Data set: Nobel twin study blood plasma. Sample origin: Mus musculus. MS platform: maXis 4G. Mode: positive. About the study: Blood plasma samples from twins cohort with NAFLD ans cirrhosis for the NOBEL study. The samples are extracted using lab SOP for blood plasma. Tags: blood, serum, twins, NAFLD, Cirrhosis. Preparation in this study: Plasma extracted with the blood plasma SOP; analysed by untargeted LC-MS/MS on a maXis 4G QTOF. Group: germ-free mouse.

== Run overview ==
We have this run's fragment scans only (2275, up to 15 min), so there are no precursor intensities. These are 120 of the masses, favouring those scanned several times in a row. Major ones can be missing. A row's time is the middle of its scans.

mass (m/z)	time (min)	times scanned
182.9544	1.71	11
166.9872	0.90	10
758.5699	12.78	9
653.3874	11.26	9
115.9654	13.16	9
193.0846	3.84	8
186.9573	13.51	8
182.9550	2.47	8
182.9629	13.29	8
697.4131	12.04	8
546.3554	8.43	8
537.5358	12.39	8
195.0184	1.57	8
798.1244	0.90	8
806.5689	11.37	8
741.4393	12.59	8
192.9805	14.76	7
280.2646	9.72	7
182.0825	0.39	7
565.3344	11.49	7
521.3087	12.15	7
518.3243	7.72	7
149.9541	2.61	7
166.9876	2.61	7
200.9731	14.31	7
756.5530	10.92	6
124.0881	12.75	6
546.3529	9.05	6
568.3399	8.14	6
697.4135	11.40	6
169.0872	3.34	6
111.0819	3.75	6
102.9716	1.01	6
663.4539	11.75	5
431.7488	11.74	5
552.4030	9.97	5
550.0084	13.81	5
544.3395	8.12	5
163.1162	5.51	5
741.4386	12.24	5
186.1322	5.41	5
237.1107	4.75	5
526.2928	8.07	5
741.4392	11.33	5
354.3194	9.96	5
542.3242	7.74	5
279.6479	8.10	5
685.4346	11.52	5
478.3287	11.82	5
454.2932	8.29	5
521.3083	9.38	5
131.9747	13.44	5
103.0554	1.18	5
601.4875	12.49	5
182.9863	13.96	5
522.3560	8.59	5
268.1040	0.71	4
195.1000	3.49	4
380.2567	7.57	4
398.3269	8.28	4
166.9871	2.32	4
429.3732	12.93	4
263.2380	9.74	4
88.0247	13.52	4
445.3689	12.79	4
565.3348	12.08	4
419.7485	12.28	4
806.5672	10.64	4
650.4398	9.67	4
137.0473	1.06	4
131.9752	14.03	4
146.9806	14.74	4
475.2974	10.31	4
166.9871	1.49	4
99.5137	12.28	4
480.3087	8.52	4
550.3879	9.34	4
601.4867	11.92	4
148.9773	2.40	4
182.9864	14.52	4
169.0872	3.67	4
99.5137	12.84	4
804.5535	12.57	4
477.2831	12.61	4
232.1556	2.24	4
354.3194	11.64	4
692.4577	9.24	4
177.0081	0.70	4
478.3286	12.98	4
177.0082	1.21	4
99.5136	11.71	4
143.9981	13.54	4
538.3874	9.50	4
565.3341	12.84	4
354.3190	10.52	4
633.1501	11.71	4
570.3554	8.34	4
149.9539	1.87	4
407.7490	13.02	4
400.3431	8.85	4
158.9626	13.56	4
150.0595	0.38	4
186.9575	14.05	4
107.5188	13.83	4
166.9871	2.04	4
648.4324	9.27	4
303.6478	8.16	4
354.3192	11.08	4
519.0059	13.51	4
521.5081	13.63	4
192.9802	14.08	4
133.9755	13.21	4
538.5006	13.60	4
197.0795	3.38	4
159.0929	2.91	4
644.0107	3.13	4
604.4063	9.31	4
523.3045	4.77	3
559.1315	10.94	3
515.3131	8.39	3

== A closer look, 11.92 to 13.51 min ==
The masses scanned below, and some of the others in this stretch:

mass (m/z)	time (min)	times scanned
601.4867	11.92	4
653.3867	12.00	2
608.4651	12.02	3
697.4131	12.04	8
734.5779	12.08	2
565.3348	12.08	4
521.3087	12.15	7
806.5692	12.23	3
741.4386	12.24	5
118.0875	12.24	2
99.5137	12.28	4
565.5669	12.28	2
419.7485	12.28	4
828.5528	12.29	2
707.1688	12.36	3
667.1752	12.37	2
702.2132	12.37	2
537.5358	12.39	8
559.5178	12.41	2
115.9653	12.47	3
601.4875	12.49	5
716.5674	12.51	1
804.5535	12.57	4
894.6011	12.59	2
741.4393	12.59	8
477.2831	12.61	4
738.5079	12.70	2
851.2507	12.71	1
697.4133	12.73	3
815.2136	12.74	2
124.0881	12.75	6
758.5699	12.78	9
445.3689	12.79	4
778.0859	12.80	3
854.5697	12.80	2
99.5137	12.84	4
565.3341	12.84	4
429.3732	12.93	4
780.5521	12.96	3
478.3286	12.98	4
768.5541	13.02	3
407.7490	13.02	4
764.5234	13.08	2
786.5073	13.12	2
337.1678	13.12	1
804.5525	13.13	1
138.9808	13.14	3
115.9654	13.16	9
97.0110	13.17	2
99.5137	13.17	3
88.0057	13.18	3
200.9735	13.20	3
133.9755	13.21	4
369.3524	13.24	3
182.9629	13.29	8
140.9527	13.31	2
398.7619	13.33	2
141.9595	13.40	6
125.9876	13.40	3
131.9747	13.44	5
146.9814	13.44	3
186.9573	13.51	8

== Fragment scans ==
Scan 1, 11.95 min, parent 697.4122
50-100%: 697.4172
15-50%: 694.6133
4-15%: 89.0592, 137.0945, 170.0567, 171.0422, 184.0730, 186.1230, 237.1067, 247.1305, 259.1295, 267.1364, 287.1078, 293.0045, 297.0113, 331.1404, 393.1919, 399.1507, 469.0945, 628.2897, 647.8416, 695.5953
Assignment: No annotation.

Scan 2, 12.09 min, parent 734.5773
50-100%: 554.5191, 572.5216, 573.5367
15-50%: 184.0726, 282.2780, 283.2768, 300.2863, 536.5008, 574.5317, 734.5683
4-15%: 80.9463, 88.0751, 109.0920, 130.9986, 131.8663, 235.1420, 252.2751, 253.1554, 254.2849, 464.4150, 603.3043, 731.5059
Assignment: Precursor loses C6H10O5 to 572.5216.

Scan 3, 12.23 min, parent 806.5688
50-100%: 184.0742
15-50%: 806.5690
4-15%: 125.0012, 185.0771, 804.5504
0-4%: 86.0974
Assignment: phosphatidylcholine; PC 38:6; C46H80NO8P; [M+H]+.
Peak assignments:
806.5690: C46H81NO8P+ (precursor)
184.0742: C5H15NO4P+

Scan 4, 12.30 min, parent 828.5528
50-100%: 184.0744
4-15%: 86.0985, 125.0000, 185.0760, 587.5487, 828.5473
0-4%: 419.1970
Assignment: Elutes with scan 3, and the two masses fit one molecule, C46H80NO8P, as [M+H]+ there and [M+Na]+ here. Without that clue: Best ion formula, uncertain: C48H79NO8P+. A better scan would help confirm this.

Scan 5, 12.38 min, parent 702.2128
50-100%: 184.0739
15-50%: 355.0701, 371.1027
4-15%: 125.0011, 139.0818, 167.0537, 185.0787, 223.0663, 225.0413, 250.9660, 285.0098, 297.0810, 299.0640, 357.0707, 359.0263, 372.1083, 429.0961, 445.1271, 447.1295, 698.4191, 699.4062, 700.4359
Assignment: Likely siloxane background ion. A better scan would help confirm this. (p = 0.93)

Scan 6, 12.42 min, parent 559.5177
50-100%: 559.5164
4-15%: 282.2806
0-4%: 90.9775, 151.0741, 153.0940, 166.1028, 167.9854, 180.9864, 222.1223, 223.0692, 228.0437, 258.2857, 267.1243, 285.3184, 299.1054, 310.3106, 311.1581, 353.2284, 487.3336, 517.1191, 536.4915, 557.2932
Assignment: Ion formula C34H68N2NaO2+; adduct and structure open. This ion alone may not settle the call.

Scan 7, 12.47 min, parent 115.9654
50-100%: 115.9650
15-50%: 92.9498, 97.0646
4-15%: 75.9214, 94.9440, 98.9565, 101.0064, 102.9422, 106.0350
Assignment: Likely inorganic or metal-containing ion. (p = 0.65)

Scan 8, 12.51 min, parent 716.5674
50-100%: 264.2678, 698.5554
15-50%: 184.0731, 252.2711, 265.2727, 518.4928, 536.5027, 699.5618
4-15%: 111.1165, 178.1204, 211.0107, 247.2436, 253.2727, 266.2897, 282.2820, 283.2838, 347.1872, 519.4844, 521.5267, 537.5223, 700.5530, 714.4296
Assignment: Likely formula C40H77NO9 ([M+H]+, ion C40H78NO9+). (p = 0.94). Likely class: Sphingolipids.
Peak assignments:
698.5554: C40H76NO8+ loss of H2O
537.5223: C35H69O3+
536.5027: C34H66NO3+
521.5267: C35H69O2+
518.4928: C34H64NO2+
264.2678: C18H34N+
111.1165: C8H15+

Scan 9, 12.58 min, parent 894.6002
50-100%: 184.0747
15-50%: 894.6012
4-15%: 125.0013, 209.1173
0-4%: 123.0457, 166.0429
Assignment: Level 4: C53H85NO8P+.
Peak assignments:
894.6012: C53H85NO8P+ (precursor)
209.1173: C12H17O3+
184.0747: C12H10NO+

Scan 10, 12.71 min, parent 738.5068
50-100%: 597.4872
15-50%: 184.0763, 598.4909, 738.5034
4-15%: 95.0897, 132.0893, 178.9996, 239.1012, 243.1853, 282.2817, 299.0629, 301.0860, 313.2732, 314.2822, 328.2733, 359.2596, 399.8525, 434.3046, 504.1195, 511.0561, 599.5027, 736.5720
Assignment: Ion formula C41H73NO8P+; adduct and structure open. (p = 0.98). Likely class: Glycerophospholipids.
Peak assignments:
738.5034: C41H73NO8P+ (precursor)
599.5027: C39H67O4+
597.4872: C39H65O4+
434.3046: C22H45NO5P+
359.2596: C23H35O3+
313.2732: C19H37O3+
301.0860: C20H13O3+
184.0763: C12H10NO+

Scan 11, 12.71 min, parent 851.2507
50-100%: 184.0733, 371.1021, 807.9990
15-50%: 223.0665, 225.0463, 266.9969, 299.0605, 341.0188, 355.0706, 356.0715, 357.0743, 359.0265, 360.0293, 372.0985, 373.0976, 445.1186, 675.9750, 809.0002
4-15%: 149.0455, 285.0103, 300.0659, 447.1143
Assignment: Likely siloxane background ion. (p = 0.95)

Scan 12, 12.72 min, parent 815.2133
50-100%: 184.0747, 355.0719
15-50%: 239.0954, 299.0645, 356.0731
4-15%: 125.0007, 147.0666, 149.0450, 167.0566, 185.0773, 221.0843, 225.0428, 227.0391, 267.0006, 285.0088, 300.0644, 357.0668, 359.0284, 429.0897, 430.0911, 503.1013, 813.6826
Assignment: Likely siloxane background ion. A better scan would help confirm this. (p = 0.93)

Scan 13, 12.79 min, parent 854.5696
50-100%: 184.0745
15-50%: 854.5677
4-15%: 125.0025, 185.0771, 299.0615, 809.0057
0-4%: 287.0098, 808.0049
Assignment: phosphatidylcholine; PC 42:10; C50H80NO8P; [M+H]+.

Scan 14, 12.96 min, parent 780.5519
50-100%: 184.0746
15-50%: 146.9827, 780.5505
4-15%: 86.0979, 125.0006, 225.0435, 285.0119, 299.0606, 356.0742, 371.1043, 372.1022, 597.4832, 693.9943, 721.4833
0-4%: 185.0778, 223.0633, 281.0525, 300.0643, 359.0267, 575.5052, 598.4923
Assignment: Ion formula C44H79NO8P+; adduct and structure open.

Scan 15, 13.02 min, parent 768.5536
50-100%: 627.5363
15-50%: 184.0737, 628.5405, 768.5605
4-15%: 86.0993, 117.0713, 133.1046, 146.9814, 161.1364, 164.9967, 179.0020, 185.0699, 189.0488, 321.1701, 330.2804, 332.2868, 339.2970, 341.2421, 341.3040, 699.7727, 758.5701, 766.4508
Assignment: Ion formula C43H79NO8P+; adduct and structure open. (p = 1.00). Likely class: Glycerophospholipids.
Peak assignments:
768.5605: C43H79NO8P+ (precursor)
627.5363: C41H71O4+
341.3040: C21H41O3+
330.2804: C22H36NO+
321.1701: C18H25O5+
184.0737: C5H15NO4P+

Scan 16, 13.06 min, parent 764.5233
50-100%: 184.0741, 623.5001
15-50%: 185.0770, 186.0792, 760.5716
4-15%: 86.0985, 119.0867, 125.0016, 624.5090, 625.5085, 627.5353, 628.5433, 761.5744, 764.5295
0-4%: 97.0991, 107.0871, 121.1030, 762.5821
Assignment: Ion formula C43H75NO8P+; adduct and structure open.

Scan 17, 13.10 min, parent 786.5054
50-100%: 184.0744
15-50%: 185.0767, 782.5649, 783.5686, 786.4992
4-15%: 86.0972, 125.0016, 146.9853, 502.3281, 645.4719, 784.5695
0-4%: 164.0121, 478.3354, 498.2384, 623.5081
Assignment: Ion formula C43H74NNaO8P+; adduct and structure open. This ion alone may not settle the call.

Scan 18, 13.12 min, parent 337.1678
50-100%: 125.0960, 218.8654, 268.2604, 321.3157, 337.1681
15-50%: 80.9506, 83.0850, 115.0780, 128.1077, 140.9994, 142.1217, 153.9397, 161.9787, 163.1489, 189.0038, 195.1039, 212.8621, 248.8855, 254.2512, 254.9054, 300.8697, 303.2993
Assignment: Not annotated.

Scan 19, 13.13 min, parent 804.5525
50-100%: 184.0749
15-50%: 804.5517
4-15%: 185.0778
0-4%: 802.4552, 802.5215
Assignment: [M+H]+ of PC 38:7, C46H78NO8P. (p = 0.94).
Peak assignments:
804.5517: C46H79NO8P+ (precursor)
184.0749: C12H10NO+

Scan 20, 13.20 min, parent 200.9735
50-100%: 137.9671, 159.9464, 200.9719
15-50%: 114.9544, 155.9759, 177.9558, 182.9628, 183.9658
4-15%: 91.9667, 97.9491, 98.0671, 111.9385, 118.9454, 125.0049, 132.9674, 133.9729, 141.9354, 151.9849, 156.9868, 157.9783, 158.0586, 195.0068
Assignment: Likely inorganic or metal-containing ion. (p = 0.65)

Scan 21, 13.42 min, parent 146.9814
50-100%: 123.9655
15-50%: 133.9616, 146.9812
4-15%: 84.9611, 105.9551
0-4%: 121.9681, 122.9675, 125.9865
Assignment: Likely inorganic or metal-containing ion. (p = 0.80)

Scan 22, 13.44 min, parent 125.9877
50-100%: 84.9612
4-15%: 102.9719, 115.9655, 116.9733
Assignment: Likely inorganic or metal-containing ion. (p = 0.80)

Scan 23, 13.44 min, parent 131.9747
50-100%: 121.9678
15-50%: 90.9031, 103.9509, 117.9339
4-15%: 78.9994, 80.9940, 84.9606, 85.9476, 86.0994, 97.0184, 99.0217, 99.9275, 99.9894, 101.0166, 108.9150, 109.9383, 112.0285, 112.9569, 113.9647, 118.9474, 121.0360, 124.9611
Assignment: Likely inorganic or metal-containing ion. (p = 0.65)

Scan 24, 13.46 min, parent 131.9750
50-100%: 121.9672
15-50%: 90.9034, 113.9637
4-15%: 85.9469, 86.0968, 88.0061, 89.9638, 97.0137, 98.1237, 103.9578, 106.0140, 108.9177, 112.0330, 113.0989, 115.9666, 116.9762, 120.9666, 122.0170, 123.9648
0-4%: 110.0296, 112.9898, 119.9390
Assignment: Likely inorganic or metal-containing ion. (p = 0.80)

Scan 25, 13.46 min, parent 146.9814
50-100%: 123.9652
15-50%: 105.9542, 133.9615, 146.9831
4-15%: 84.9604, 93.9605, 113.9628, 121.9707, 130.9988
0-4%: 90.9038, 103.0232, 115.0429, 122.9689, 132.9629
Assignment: Likely inorganic or metal-containing ion. (p = 0.80)

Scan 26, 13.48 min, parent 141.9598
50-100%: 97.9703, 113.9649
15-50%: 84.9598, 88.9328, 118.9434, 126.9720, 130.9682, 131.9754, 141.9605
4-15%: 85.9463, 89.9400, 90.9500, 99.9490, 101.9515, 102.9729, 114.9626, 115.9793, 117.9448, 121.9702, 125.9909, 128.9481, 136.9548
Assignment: Likely inorganic or metal-containing ion. (p = 0.80)

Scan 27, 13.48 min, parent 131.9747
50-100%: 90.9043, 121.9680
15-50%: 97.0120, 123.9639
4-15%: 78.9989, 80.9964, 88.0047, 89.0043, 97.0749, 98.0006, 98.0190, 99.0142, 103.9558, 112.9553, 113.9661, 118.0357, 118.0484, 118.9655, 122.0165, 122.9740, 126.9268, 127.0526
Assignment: Likely inorganic or metal-containing ion. A better scan would help confirm this. (p = 0.78)

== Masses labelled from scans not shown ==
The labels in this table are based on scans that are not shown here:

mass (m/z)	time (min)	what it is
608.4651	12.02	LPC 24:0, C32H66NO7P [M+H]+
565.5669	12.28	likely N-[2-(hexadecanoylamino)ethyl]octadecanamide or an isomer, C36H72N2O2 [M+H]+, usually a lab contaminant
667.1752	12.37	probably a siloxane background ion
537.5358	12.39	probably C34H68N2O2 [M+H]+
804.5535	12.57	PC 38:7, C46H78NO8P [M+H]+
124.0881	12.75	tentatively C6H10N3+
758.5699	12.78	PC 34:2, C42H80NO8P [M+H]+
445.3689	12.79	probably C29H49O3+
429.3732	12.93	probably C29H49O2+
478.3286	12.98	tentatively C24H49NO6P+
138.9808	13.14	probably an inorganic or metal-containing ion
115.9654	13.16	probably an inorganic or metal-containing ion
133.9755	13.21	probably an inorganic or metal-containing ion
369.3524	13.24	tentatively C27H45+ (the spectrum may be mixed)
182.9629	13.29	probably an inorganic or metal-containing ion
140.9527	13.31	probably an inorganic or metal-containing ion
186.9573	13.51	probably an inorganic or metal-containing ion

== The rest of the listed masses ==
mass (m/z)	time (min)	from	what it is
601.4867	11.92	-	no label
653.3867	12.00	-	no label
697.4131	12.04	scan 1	no label
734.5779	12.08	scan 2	no label
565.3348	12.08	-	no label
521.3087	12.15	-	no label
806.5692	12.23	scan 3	PC 38:6, C46H80NO8P [M+H]+
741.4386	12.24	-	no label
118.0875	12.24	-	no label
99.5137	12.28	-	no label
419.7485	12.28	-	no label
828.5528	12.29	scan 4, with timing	tentatively C48H79NO8P+, though it may just be [M+Na]+ of the molecule that gives 806.5692 (PC 38:6)
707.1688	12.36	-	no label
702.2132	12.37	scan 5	probably a siloxane background ion
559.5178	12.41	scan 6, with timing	probably [M+Na]+ of the molecule that gives 537.5358 (C34H68N2O2)
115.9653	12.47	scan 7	probably an inorganic or metal-containing ion
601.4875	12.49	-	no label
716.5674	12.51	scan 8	probably C40H77NO9 [M+H]+
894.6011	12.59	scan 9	C53H85NO8P+
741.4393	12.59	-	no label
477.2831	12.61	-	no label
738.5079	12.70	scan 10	C41H73NO8P+
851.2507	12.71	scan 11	probably a siloxane background ion
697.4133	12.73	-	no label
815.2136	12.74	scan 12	probably a siloxane background ion
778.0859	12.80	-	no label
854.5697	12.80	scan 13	PC 42:10, C50H80NO8P [M+H]+
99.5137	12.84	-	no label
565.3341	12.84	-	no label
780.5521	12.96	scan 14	probably C44H79NO8P+
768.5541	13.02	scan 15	C43H79NO8P+
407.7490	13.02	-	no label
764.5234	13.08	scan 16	probably C43H75NO8P+
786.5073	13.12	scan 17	probably C43H74NNaO8P+
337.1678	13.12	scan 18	no label
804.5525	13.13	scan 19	PC 38:7, C46H78NO8P [M+H]+
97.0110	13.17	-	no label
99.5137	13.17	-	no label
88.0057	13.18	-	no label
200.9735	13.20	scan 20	probably an inorganic or metal-containing ion
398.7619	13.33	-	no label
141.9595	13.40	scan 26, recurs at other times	probably an inorganic or metal-containing ion (perhaps background, or a peak's tail)
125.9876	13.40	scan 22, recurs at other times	probably an inorganic or metal-containing ion (perhaps background, or a peak's tail)
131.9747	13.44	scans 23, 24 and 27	probably an inorganic or metal-containing ion
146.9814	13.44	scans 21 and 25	probably an inorganic or metal-containing ion

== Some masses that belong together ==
- At 12.39 min, 2 masses probably come from one molecule, C34H68N2O2: 537.5358 [M+H]+ and 559.5178 [M+Na]+.